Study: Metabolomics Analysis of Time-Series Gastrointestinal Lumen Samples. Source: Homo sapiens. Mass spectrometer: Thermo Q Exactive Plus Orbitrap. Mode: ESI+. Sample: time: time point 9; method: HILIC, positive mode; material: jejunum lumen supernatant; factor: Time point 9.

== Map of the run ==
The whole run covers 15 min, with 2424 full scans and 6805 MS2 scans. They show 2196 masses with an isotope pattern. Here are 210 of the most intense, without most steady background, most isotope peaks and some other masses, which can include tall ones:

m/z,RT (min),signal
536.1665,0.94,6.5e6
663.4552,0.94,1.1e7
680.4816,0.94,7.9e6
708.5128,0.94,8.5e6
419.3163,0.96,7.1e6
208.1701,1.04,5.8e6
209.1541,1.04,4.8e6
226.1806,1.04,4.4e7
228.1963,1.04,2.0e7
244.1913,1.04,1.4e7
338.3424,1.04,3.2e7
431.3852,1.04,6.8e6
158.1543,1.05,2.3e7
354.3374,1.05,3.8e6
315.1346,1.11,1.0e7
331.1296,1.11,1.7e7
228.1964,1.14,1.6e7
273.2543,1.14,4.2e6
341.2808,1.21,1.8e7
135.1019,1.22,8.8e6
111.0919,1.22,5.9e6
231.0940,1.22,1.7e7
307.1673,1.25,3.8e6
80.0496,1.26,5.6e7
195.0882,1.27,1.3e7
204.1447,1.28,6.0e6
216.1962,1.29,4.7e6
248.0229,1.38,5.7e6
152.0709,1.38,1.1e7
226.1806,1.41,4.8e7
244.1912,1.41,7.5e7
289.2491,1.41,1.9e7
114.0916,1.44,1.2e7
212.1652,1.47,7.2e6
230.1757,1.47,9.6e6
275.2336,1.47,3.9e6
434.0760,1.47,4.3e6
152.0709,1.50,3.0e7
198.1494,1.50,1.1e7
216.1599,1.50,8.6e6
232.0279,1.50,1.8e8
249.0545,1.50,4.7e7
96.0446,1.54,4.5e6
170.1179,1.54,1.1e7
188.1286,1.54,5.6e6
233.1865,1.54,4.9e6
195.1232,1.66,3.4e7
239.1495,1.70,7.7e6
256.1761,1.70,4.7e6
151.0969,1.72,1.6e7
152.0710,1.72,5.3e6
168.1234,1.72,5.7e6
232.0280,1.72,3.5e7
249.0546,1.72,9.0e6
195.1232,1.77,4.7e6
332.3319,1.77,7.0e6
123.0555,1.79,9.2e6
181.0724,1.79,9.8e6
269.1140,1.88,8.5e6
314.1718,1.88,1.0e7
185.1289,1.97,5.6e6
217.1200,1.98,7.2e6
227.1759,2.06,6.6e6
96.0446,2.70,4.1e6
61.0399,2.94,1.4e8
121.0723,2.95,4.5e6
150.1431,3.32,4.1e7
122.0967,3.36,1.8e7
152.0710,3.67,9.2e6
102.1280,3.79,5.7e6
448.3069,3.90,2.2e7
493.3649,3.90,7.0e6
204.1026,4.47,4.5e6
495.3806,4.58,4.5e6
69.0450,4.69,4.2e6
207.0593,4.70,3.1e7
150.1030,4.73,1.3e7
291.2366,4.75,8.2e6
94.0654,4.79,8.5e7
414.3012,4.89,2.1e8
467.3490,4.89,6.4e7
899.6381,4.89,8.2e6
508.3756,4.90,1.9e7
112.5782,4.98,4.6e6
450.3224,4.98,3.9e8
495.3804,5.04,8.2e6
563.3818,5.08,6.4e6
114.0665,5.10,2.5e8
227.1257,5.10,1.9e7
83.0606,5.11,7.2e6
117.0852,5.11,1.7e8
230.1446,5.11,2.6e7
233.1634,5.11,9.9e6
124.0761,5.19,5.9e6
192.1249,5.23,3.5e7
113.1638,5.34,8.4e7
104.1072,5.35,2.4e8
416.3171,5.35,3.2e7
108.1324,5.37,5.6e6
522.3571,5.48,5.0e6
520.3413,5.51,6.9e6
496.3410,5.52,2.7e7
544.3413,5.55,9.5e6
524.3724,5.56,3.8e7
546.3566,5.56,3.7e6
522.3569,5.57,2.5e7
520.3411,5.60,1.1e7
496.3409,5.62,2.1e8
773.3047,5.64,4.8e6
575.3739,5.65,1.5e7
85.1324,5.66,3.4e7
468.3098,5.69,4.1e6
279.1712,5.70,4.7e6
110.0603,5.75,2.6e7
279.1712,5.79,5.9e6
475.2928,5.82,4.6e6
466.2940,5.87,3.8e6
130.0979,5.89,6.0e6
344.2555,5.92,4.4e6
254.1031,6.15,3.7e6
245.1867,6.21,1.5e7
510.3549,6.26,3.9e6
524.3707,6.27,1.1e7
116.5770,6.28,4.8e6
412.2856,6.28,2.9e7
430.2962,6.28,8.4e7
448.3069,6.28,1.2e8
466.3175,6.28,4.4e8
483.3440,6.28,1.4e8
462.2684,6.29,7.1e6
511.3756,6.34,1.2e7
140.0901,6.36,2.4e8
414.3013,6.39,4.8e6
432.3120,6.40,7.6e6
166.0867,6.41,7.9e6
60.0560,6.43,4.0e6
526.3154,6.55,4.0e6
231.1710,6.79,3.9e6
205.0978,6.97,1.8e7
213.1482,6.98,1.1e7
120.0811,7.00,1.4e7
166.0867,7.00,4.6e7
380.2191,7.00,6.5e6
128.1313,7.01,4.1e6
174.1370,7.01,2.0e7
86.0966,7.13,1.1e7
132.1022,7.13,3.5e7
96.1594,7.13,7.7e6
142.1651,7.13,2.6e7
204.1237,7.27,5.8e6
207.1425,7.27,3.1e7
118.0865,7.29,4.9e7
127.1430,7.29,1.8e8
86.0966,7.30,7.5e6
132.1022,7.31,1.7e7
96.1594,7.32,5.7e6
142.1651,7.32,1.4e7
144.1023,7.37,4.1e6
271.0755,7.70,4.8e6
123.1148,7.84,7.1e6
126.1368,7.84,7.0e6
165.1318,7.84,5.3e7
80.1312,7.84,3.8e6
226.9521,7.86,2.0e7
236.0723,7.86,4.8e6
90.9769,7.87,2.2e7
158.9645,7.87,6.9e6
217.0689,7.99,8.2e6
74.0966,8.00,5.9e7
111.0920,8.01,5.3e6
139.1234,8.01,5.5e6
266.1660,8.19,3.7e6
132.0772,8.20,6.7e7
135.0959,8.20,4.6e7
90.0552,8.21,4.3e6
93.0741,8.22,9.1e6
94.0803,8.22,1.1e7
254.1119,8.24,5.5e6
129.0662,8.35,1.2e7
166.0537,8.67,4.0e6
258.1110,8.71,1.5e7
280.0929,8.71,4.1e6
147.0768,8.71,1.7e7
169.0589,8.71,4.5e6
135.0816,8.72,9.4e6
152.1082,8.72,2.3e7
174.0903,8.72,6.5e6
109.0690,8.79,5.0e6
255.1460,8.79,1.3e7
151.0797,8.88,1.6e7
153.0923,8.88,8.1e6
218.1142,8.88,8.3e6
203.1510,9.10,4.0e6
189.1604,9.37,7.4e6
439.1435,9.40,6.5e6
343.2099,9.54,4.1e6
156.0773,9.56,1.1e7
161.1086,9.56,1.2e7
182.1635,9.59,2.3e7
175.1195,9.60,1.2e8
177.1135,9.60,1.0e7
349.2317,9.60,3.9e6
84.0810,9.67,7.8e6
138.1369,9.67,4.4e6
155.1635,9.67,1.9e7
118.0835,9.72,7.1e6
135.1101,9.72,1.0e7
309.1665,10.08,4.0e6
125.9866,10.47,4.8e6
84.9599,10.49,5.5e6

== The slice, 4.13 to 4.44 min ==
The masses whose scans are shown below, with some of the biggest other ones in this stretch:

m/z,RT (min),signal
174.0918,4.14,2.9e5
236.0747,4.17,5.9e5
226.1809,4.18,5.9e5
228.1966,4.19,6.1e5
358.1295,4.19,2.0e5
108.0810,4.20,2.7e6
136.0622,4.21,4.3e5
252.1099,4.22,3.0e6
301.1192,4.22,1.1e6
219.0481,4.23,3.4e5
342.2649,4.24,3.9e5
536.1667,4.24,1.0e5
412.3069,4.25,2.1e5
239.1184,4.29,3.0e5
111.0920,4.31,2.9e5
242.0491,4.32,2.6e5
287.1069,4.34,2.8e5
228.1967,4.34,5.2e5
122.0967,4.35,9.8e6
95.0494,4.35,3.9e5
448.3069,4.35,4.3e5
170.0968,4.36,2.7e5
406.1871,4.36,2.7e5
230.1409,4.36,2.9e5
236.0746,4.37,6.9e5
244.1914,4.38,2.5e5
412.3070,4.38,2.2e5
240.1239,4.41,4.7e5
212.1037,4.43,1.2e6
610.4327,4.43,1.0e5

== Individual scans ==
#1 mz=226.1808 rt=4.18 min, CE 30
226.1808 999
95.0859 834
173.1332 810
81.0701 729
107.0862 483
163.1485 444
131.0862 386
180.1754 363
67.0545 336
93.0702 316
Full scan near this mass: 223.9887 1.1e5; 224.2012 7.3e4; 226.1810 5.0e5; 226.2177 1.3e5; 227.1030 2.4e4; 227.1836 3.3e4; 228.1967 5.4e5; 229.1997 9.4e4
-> Composition C13H24NO2+; not identified further.
Fragment ions: 67.0545 = C5H7+; 81.0701 = C6H9+; 93.0702 = C7H9+; 95.0859 = C7H11+; 107.0862 = C8H11+; 131.0862 = C10H11+; 163.1485 = C12H19+; 173.1332 = C13H17+; 180.1754 = C12H22N+; 226.1808 = C13H24NO2+ precursor

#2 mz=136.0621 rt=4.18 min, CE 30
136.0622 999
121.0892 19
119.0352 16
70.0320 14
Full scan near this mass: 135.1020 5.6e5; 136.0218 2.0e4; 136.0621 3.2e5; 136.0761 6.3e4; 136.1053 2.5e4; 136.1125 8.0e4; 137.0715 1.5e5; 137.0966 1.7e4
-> Composition C5H6N5+; not identified further.

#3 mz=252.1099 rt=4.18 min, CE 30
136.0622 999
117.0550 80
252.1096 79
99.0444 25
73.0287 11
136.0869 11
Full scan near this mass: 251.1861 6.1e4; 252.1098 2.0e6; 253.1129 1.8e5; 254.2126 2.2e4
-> [M+H]+ of C10H13N5O3; best candidate, uncertain: Deoxyadenosine, Nc1ncnc2c1ncn2C1CC(O)C(CO)O1.
Candidates for C10H13N5O3 [M+H]+, with the chance of each: Deoxyadenosine, Nc1ncnc2c1ncn2C1CC(O)C(CO)O1 (0.56); 5'-deoxyadenosine, CC1OC(n2cnc3c(N)ncnc32)C(O)C1O (0.05); none of these (0.39)
Fragment ions: 117.0550 = C5H9O3+; 136.0622 = C5H6N5+; 252.1096 = C10H14N5O3+ precursor

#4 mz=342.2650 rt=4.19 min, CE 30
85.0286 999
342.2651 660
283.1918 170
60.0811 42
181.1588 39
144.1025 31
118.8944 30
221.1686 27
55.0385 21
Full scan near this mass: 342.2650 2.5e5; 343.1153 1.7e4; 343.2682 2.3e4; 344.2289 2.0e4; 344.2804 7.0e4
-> CAR 12:1, C19H35NO4, [M+H]+; acylcarnitine by its class-specific fragments.
Fragment ions: 60.0811 = C3H10N+; 85.0286 = C4H5O2+; 283.1918 = C16H27O4+; 342.2651 = C19H36NO4+ precursor

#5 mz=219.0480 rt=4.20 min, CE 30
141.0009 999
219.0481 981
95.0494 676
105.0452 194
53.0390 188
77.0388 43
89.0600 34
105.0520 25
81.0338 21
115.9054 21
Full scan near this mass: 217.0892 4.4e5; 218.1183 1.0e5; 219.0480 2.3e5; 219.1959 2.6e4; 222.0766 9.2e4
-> Likely formula C12H10O2S ([M+H]+, ion C12H11O2S+). Class: Benzene and substituted derivatives.
Candidates for C12H10O2S [M+H]+, with the chance of each: Diphenylsulfone, O=S(=O)(c1ccccc1)c1ccccc1 (0.45); none of these (0.55)
Fragment ions: 53.0390 = C4H5+; 77.0388 = C6H5+; 95.0494 = C6H7O+; 141.0009 = C6H5O2S+; 219.0481 = C12H11O2S+ precursor

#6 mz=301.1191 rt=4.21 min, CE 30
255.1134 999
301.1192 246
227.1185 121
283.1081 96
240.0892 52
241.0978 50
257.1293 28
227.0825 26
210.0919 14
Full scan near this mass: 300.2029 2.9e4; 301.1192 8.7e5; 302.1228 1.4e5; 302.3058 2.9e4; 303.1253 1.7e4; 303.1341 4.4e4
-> Likely formula C16H16N2O4 ([M+H]+, ion C16H17N2O4+).
Candidates for C16H16N2O4 [M+H]+, with the chance of each: C=CC1=C(C)C(=CC2=C(C)C(=CCC(=O)O)C(=O)N2)NC1=O (in silico) (0.05); C=CC1=C(C)C(=O)NC1=CC1=C(C)C(=CCC(=O)O)C(=O)N1 (in silico) (0.05); none of these (0.90)
Fragment ions: 227.1185 = C14H15N2O+; 241.0978 = C14H13N2O2+; 255.1134 = C15H15N2O2+; 283.1081 = C16H15N2O3+; 301.1192 = C16H17N2O4+ precursor

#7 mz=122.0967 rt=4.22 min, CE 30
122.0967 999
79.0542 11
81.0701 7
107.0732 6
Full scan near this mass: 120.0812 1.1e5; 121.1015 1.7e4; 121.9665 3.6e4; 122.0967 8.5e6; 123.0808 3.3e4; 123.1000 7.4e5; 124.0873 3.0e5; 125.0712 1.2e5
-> Composition C8H12N+; not identified further.
Fragment ions: 79.0542 = C6H7+; 81.0701 = C6H9+; 107.0732 = C7H9N+•; 122.0967 = C8H12N+ precursor

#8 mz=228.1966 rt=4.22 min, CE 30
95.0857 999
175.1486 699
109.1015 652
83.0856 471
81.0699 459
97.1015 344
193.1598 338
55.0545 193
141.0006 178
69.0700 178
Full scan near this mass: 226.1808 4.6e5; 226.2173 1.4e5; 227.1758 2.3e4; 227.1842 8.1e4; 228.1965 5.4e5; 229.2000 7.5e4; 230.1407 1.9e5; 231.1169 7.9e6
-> Composition C13H26NO2+; not identified further. Class: Fatty Acyls.
Fragment ions: 55.0545 = C4H7+; 69.0700 = C5H9+; 81.0699 = C6H9+; 83.0856 = C6H11+; 95.0857 = C7H11+; 97.1015 = C7H13+; 109.1015 = C8H13+; 175.1486 = C13H19+; 193.1598 = C13H21O+

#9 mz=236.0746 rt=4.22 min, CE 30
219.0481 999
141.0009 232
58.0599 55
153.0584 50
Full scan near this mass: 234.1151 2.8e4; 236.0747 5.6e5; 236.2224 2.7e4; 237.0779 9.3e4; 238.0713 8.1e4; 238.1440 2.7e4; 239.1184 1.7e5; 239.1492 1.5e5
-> Composition C12H14NO2S+; not identified further.
Fragment ions: 141.0009 = C6H5O2S+; 219.0481 = C12H11O2S+

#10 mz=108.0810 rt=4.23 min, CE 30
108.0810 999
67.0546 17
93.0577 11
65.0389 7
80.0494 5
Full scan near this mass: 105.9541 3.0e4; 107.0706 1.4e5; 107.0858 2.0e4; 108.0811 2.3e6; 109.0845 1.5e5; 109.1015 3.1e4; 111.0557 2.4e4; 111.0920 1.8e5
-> Composition C7H10N+; not identified further. Class: Pyridines and derivatives.
Fragment ions: 65.0389 = C5H5+; 67.0546 = C5H7+; 80.0494 = C5H6N+; 93.0577 = C6H7N+•; 108.0810 = C7H10N+ precursor

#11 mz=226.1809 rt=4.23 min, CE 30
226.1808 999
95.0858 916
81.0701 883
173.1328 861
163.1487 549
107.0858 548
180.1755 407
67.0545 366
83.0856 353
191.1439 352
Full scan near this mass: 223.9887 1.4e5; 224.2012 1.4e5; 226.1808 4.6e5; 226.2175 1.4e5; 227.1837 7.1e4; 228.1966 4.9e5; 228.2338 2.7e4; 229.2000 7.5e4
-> Composition C13H24NO2+; not identified further.
Fragment ions: 67.0545 = C5H7+; 81.0701 = C6H9+; 83.0856 = C6H11+; 95.0858 = C7H11+; 107.0858 = C8H11+; 163.1487 = C12H19+; 173.1328 = C13H17+; 180.1755 = C12H22N+; 191.1439 = C13H19O+; 226.1808 = C13H24NO2+ precursor

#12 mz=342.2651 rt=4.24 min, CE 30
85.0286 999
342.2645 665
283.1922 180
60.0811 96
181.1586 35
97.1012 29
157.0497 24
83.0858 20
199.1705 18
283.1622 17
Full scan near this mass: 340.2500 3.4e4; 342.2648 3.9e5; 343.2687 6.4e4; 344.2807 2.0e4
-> CAR 12:1, C19H35NO4, [M+H]+; acylcarnitine by its class-specific fragments. The chain is known only by its carbons and double bonds.
Fragment ions: 60.0811 = C3H10N+; 85.0286 = C4H5O2+; 342.2645 = C19H36NO4+ precursor

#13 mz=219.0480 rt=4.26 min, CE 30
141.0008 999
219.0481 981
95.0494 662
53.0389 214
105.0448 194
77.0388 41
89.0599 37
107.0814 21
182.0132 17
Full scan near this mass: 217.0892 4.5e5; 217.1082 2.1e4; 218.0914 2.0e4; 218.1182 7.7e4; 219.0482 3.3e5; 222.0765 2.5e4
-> Likely formula C12H10O2S ([M+H]+, ion C12H11O2S+). Class: Benzene and substituted derivatives.
Candidates for C12H10O2S [M+H]+, with the chance of each: Diphenylsulfone, O=S(=O)(c1ccccc1)c1ccccc1 (0.45); none of these (0.55)
Fragment ions: 53.0389 = C4H5+; 77.0388 = C6H5+; 95.0494 = C6H7O+; 141.0008 = C6H5O2S+; 219.0481 = C12H11O2S+ precursor

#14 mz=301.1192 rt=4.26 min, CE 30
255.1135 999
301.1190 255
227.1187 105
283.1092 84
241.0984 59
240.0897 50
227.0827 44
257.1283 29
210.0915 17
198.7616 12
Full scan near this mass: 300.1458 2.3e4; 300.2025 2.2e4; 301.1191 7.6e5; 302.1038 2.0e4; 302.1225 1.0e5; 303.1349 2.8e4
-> Likely formula C16H16N2O4 ([M+H]+, ion C16H17N2O4+).
Candidates for C16H16N2O4 [M+H]+, with the chance of each: C=CC1=C(C)C(=CC2=C(C)C(=CCC(=O)O)C(=O)N2)NC1=O (in silico) (0.05); C=CC1=C(C)C(=O)NC1=CC1=C(C)C(=CCC(=O)O)C(=O)N1 (in silico) (0.05); none of these (0.90)
Fragment ions: 227.0827 = C13H11N2O2+; 227.1187 = C14H15N2O+; 241.0984 = C14H13N2O2+; 255.1135 = C15H15N2O2+; 283.1092 = C16H15N2O3+; 301.1190 = C16H17N2O4+ precursor

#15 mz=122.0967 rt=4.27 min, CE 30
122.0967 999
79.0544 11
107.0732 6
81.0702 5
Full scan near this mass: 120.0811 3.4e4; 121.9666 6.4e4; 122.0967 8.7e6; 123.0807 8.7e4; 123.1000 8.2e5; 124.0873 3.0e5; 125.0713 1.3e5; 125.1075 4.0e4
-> Composition C8H12N+; not identified further. Class: Pyridines and derivatives.
Fragment ions: 79.0544 = C6H7+; 81.0702 = C6H9+; 107.0732 = C7H9N+•; 122.0967 = C8H12N+ precursor

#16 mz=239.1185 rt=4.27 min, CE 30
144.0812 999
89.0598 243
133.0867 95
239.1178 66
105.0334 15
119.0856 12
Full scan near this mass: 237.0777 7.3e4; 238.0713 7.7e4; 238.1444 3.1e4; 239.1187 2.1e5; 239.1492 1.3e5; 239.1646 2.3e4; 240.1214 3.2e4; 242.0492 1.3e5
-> Ion formula probably C15H15N2O+.
Candidates for C15H14N2O [M+H]+, with the chance of each: O=c1ccccn1CCc1c[nH]c2ccccc12 (in silico) (0.11); 1-[2-(1H-indol-3-yl)ethyl]pyrrole-2-carbaldehyde, O=Cc1cccn1CCc1c[nH]c2ccccc12 (0.05); none of these (0.84)
Fragment ions: 144.0812 = C10H10N+; 239.1178 = C15H15N2O+ precursor

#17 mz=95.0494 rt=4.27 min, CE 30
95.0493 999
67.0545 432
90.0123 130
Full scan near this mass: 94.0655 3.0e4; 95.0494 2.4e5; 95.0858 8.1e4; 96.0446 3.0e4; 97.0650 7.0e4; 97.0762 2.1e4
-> Composition C6H7O+; not identified further. This scan alone may not settle the call.
Fragment ions: 67.0545 = C5H7+; 95.0493 = C6H7O+ precursor

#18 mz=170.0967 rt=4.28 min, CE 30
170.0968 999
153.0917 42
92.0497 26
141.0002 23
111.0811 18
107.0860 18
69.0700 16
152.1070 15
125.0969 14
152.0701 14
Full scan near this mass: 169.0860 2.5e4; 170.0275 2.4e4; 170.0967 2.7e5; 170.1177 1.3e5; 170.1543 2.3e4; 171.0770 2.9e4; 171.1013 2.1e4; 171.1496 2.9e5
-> Ion formula probably C12H12N+.

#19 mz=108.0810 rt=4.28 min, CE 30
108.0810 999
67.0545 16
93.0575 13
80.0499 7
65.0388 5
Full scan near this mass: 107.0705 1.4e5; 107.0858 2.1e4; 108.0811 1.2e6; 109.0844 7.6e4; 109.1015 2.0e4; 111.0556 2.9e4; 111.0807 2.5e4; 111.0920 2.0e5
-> Composition C7H10N+; not identified further. Class: Pyridines and derivatives.
Fragment ions: 65.0388 = C5H5+; 67.0545 = C5H7+; 80.0499 = C5H6N+; 93.0575 = C6H7N+•; 108.0810 = C7H10N+ precursor

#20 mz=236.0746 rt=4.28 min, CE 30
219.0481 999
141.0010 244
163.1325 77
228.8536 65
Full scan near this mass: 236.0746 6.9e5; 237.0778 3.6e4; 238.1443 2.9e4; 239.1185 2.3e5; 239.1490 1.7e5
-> Ion formula probably C12H14NO2S+.
Fragment ions: 141.0010 = C6H5O2S+; 219.0481 = C12H11O2S+

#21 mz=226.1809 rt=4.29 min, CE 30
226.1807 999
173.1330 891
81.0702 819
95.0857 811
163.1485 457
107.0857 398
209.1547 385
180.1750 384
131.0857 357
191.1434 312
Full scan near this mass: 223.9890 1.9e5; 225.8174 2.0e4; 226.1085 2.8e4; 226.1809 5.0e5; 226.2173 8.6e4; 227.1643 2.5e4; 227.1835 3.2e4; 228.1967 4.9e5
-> Composition C13H24NO2+; not identified further.
Fragment ions: 81.0702 = C6H9+; 95.0857 = C7H11+; 107.0857 = C8H11+; 131.0857 = C10H11+; 163.1485 = C12H19+; 173.1330 = C13H17+; 180.1750 = C12H22N+; 191.1434 = C13H19O+; 209.1547 = C13H21O2+; 226.1807 = C13H24NO2+ precursor

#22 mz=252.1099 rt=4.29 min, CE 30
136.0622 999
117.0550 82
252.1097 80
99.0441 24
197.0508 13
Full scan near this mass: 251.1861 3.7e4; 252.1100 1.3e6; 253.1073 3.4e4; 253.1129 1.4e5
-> [M+H]+ of C10H13N5O3; best candidate, uncertain: Deoxyadenosine, Nc1ncnc2c1ncn2C1CC(O)C(CO)O1.
Candidates for C10H13N5O3 [M+H]+, with the chance of each: Deoxyadenosine, Nc1ncnc2c1ncn2C1CC(O)C(CO)O1 (0.56); 5'-deoxyadenosine, CC1OC(n2cnc3c(N)ncnc32)C(O)C1O (0.05); none of these (0.39)
Fragment ions: 117.0550 = C5H9O3+; 136.0622 = C5H6N5+; 252.1097 = C10H14N5O3+ precursor

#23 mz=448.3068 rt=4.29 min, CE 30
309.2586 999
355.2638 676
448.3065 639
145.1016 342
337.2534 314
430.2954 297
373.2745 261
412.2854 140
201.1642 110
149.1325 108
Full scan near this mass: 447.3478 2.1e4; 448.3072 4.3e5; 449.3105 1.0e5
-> Composition C26H42NO5+; not identified further. Class: Steroids and steroid derivatives.
Fragment ions: 145.1016 = C11H13+; 149.1325 = C11H17+; 201.1642 = C15H21+; 309.2586 = C23H33+; 337.2534 = C24H33O+; 355.2638 = C24H35O2+; 373.2745 = C24H37O3+; 412.2854 = C26H38NO3+; 430.2954 = C26H40NO4+; 448.3065 = C26H42NO5+ precursor

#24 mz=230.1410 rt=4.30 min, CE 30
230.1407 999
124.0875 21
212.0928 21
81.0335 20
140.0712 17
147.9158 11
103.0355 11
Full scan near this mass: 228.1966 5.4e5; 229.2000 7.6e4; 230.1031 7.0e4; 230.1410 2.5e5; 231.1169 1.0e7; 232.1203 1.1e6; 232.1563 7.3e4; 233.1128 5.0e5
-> Composition C12H16N5+; not identified further. This scan alone may not settle the call.

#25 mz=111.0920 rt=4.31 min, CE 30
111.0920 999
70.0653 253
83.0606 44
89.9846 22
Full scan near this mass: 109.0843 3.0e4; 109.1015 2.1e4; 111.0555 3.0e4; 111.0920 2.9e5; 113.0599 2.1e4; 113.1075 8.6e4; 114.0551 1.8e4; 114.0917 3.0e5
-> Composition C6H11N2+; not identified further.
Fragment ions: 70.0653 = C4H8N+; 83.0606 = C4H7N2+; 111.0920 = C6H11N2+ precursor

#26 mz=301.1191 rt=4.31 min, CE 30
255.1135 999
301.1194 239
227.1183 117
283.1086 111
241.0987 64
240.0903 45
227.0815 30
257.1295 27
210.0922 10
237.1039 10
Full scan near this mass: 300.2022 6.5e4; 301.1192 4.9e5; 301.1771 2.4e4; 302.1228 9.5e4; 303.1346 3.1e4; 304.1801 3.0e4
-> Likely formula C16H16N2O4 ([M+H]+, ion C16H17N2O4+).
Candidates for C16H16N2O4 [M+H]+, with the chance of each: C=CC1=C(C)C(=CC2=C(C)C(=CCC(=O)O)C(=O)N2)NC1=O (in silico) (0.05); C=CC1=C(C)C(=O)NC1=CC1=C(C)C(=CCC(=O)O)C(=O)N1 (in silico) (0.05); none of these (0.90)
Fragment ions: 227.1183 = C14H15N2O+; 241.0987 = C14H13N2O2+; 255.1135 = C15H15N2O2+; 283.1086 = C16H15N2O3+; 301.1194 = C16H17N2O4+ precursor

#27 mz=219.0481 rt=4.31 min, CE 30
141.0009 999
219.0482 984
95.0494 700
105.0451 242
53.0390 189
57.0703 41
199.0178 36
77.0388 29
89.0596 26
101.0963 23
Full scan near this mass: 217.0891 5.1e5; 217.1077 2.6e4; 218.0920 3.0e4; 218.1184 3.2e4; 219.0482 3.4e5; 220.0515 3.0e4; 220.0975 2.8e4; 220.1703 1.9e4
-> Likely formula C12H10O2S ([M+H]+, ion C12H11O2S+). Class: Benzene and substituted derivatives.
Candidates for C12H10O2S [M+H]+, with the chance of each: Diphenylsulfone, O=S(=O)(c1ccccc1)c1ccccc1 (0.45); none of these (0.55)
Fragment ions: 53.0390 = C4H5+; 95.0494 = C6H7O+; 141.0009 = C6H5O2S+; 219.0482 = C12H11O2S+ precursor

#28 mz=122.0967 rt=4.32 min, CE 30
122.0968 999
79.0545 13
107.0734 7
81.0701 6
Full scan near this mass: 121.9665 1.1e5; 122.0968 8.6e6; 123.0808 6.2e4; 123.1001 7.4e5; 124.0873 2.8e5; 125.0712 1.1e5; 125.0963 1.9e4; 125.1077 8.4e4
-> Composition C8H12N+; not identified further.
Fragment ions: 79.0545 = C6H7+; 81.0701 = C6H9+; 107.0734 = C7H9N+•; 122.0968 = C8H12N+ precursor

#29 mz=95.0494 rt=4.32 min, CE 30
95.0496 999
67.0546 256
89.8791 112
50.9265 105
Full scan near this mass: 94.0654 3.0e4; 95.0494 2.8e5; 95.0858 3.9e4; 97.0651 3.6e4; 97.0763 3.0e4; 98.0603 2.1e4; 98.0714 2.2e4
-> Ion formula probably C6H7O+.
Fragment ions: 67.0546 = C5H7+; 95.0496 = C6H7O+ precursor

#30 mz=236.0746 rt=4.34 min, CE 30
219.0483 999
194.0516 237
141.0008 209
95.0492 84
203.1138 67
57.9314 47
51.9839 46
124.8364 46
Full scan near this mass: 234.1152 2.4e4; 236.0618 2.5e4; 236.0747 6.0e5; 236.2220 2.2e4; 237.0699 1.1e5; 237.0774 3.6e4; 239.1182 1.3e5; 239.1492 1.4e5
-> [M+NH4]+ of C12H10O2S: Diphenylsulfone, O=S(=O)(c1ccccc1)c1ccccc1. Class: Benzene and substituted derivatives.
Candidates for C12H10O2S [M+NH4]+, with the chance of each: Diphenylsulfone, O=S(=O)(c1ccccc1)c1ccccc1 (0.93); none of these (0.07)
Fragment ions: 95.0492 = C6H7O+; 141.0008 = C6H5O2S+; 219.0483 = C12H11O2S+

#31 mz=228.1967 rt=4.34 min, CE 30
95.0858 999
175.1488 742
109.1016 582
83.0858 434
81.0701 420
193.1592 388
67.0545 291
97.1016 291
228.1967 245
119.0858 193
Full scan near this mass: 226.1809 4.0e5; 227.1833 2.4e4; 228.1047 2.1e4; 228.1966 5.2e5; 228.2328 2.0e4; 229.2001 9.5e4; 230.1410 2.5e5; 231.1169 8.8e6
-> Composition C13H26NO2+; not identified further. Class: Fatty Acyls.
Fragment ions: 67.0545 = C5H7+; 81.0701 = C6H9+; 83.0858 = C6H11+; 95.0858 = C7H11+; 97.1016 = C7H13+; 109.1016 = C8H13+; 119.0858 = C9H11+; 175.1488 = C13H19+; 193.1592 = C13H21O+; 228.1967 = C13H26NO2+ precursor

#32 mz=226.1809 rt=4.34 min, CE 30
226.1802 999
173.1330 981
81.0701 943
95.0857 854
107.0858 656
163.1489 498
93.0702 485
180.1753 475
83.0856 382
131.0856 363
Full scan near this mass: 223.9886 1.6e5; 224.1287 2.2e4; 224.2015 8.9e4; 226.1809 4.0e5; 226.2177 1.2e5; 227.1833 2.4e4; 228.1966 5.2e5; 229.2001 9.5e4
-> Level 3: related to the [M+H-H2O]+ ion of Brassylic acid, O=C(O)CCCCCCCCCCCC(=O)O, with +HN -O (-0.9840 Da). That gives C13H24NO2+. The formula is firmer than the structure.
Fragment ions: 81.0701 = C6H9+; 83.0856 = C6H11+; 93.0702 = C7H9+; 95.0857 = C7H11+; 107.0858 = C8H11+; 131.0856 = C10H11+; 163.1489 = C12H19+; 173.1330 = C13H17+; 180.1753 = C12H22N+; 226.1802 = C13H24NO2+ precursor

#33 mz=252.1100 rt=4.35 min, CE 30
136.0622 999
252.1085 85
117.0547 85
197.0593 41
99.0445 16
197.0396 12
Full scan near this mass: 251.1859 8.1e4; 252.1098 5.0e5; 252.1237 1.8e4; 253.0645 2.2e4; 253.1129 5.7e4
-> [M+H]+ of C10H13N5O3; best candidate, uncertain: Deoxyadenosine, Nc1ncnc2c1ncn2C1CC(O)C(CO)O1.
Candidates for C10H13N5O3 [M+H]+, with the chance of each: Deoxyadenosine, Nc1ncnc2c1ncn2C1CC(O)C(CO)O1 (0.56); 5'-deoxyadenosine, CC1OC(n2cnc3c(N)ncnc32)C(O)C1O (0.05); none of these (0.39)
Fragment ions: 117.0547 = C5H9O3+; 136.0622 = C5H6N5+; 252.1085 = C10H14N5O3+ precursor

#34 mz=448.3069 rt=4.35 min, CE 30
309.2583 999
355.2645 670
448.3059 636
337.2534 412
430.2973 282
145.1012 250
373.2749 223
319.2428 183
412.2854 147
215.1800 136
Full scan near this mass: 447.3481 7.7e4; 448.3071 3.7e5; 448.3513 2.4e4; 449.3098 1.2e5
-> Composition C26H42NO5+; not identified further.
Fragment ions: 145.1012 = C11H13+; 215.1800 = C16H23+; 309.2583 = C23H33+; 319.2428 = C24H31+; 337.2534 = C24H33O+; 355.2645 = C24H35O2+; 373.2749 = C24H37O3+; 412.2854 = C26H38NO3+; 430.2973 = C26H40NO4+; 448.3059 = C26H42NO5+ precursor

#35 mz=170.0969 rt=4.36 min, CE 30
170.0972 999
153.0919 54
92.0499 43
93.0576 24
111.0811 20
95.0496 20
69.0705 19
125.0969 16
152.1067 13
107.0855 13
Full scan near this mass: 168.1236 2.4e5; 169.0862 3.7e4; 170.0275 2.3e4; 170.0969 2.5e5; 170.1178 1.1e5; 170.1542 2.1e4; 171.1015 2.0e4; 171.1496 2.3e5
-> Composition C12H12N+; not identified further.

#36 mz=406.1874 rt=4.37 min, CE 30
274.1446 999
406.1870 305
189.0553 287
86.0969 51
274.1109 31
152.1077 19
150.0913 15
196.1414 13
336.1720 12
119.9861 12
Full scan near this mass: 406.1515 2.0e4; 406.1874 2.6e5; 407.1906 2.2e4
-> Likely formula C21H27NO7 ([M+H]+, ion C21H28NO7+).
Candidates for C21H27NO7 [M+H]+, with the chance of each: O=C(C=CC=Cc1ccc(OC2OCC(O)C(O)C2O)c(O)c1)N1CCCCC1 (in silico) (0.09); O=C(C=CC=Cc1ccc(O)c(OC2OCC(O)C(O)C2O)c1)N1CCCCC1 (in silico) (0.08); none of these (0.83)
Fragment ions: 86.0969 = C5H12N+; 189.0553 = C11H9O3+; 274.1446 = C16H20NO3+; 406.1870 = C21H28NO7+ precursor

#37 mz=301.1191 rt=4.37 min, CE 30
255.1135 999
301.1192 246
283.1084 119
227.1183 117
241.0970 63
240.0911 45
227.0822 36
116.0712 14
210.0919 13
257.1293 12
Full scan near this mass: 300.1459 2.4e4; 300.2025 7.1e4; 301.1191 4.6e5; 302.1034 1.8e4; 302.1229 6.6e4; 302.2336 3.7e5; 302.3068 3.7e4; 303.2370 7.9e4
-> Likely formula C16H16N2O4 ([M+H]+, ion C16H17N2O4+).
Candidates for C16H16N2O4 [M+H]+, with the chance of each: C=CC1=C(C)C(=CC2=C(C)C(=CCC(=O)O)C(=O)N2)NC1=O (in silico) (0.05); C=CC1=C(C)C(=O)NC1=CC1=C(C)C(=CCC(=O)O)C(=O)N1 (in silico) (0.05); none of these (0.90)
Fragment ions: 227.1183 = C14H15N2O+; 241.0970 = C14H13N2O2+; 255.1135 = C15H15N2O2+; 283.1084 = C16H15N2O3+; 301.1192 = C16H17N2O4+ precursor

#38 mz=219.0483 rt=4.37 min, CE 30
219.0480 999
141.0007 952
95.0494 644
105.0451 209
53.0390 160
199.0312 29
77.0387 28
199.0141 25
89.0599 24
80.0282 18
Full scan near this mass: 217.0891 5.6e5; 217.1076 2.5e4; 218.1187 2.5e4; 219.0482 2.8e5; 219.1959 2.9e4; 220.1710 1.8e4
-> Likely formula C12H10O2S ([M+H]+, ion C12H11O2S+). Class: Benzene and substituted derivatives.
Candidates for C12H10O2S [M+H]+, with the chance of each: Diphenylsulfone, O=S(=O)(c1ccccc1)c1ccccc1 (0.45); none of these (0.55)
Fragment ions: 53.0390 = C4H5+; 95.0494 = C6H7O+; 141.0007 = C6H5O2S+; 219.0480 = C12H11O2S+ precursor

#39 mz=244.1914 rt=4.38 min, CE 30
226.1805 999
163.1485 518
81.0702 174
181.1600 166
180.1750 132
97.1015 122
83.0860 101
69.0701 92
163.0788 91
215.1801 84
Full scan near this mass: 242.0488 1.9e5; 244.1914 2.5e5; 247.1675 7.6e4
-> Likely formula C13H25NO3 ([M+H]+, ion C13H26NO3+). Class: Fatty Acyls.
Candidates for C13H25NO3 [M+H]+, with the chance of each: 12-formamidododecanoic acid, O=CNCCCCCCCCCCCC(=O)O (0.16); N-Undecanoylglycine, CCCCCCCCCCC(=O)NCC(=O)O (0.09); 13-amino-13-oxotridecanoic acid, NC(=O)CCCCCCCCCCCC(=O)O (in silico) (0.03); none of these (0.72)
Fragment ions: 69.0701 = C5H9+; 81.0702 = C6H9+; 83.0860 = C6H11+; 97.1015 = C7H13+; 163.1485 = C12H19+; 180.1750 = C12H22N+; 181.1600 = C12H21O+; 226.1805 = C13H24NO2+

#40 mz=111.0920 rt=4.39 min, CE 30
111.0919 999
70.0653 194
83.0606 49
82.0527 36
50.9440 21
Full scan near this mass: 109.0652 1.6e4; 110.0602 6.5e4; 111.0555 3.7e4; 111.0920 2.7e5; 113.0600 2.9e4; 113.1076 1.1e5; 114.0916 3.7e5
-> Composition C6H11N2+; not identified further.
Fragment ions: 70.0653 = C4H8N+; 83.0606 = C4H7N2+; 111.0919 = C6H11N2+ precursor

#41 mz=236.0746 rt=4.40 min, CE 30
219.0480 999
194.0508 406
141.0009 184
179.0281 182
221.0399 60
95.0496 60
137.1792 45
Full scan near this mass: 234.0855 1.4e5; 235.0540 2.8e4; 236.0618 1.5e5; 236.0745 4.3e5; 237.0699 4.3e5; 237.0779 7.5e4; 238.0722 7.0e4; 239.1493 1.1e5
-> [M+NH4]+ of C12H10O2S: Diphenylsulfone, O=S(=O)(c1ccccc1)c1ccccc1.
Candidates for C12H10O2S [M+NH4]+, with the chance of each: Diphenylsulfone, O=S(=O)(c1ccccc1)c1ccccc1 (0.97); none of these (0.03)
Fragment ions: 95.0496 = C6H7O+; 141.0009 = C6H5O2S+; 219.0480 = C12H11O2S+

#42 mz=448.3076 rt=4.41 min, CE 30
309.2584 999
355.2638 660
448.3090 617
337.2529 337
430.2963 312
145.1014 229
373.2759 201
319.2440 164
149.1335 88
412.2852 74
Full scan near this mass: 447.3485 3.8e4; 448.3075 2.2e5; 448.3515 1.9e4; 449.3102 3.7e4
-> Composition C26H42NO5+; not identified further.
Fragment ions: 145.1014 = C11H13+; 149.1335 = C11H17+; 309.2584 = C23H33+; 337.2529 = C24H33O+; 355.2638 = C24H35O2+; 373.2759 = C24H37O3+; 412.2852 = C26H38NO3+; 430.2963 = C26H40NO4+; 448.3090 = C26H42NO5+ precursor

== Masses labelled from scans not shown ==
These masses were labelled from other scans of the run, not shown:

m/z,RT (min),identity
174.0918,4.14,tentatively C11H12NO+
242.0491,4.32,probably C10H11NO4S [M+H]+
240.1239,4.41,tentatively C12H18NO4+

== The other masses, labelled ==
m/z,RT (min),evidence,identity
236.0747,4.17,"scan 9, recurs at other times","C12H14NO2S+ (perhaps background, or a peak's tail)"
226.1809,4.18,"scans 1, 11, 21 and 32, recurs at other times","C13H24NO2+ (perhaps background, or a peak's tail)"
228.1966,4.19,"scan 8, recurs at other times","C13H26NO2+ (perhaps background, or a peak's tail)"
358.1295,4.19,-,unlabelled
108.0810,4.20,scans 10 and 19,C7H10N+
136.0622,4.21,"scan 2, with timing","C5H6N5+, probably an in-source fragment of the molecule that gives 252.1099 (tentatively Deoxyadenosine)"
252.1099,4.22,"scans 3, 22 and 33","tentatively Deoxyadenosine, C10H13N5O3 [M+H]+"
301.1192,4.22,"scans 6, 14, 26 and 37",probably C16H16N2O4 [M+H]+
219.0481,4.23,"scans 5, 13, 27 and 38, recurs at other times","probably C12H10O2S [M+H]+ (perhaps background, or a peak's tail)"
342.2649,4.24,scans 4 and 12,"CAR 12:1, C19H35NO4 [M+H]+"
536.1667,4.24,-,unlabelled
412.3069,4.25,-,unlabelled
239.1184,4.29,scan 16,tentatively C15H15N2O+
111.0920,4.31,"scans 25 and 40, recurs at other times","C6H11N2+ (perhaps background, or a peak's tail)"
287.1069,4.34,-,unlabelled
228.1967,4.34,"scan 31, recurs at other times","C13H26NO2+ (perhaps background, or a peak's tail)"
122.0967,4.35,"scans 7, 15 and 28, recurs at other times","C8H12N+ (perhaps background, or a peak's tail)"
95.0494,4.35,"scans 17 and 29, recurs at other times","probably C6H7O+ (perhaps background, or a peak's tail)"
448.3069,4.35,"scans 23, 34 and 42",C26H42NO5+
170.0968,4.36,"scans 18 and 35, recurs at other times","tentatively C12H12N+ (perhaps background, or a peak's tail)"
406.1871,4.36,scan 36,probably C21H27NO7 [M+H]+
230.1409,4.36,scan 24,probably C12H16N5+
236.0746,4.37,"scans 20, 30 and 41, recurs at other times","Diphenylsulfone, C12H10O2S [M+NH4]+, usually a lab contaminant (perhaps background, or a peak's tail)"
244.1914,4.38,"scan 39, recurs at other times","probably C13H25NO3 [M+H]+ (perhaps background, or a peak's tail)"
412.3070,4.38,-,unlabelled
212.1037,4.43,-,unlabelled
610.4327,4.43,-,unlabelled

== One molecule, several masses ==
- At 4.22 min, 2 masses probably come from one molecule, tentatively Deoxyadenosine (C10H13N5O3): 252.1099 [M+H]+ and 136.0622 fragment.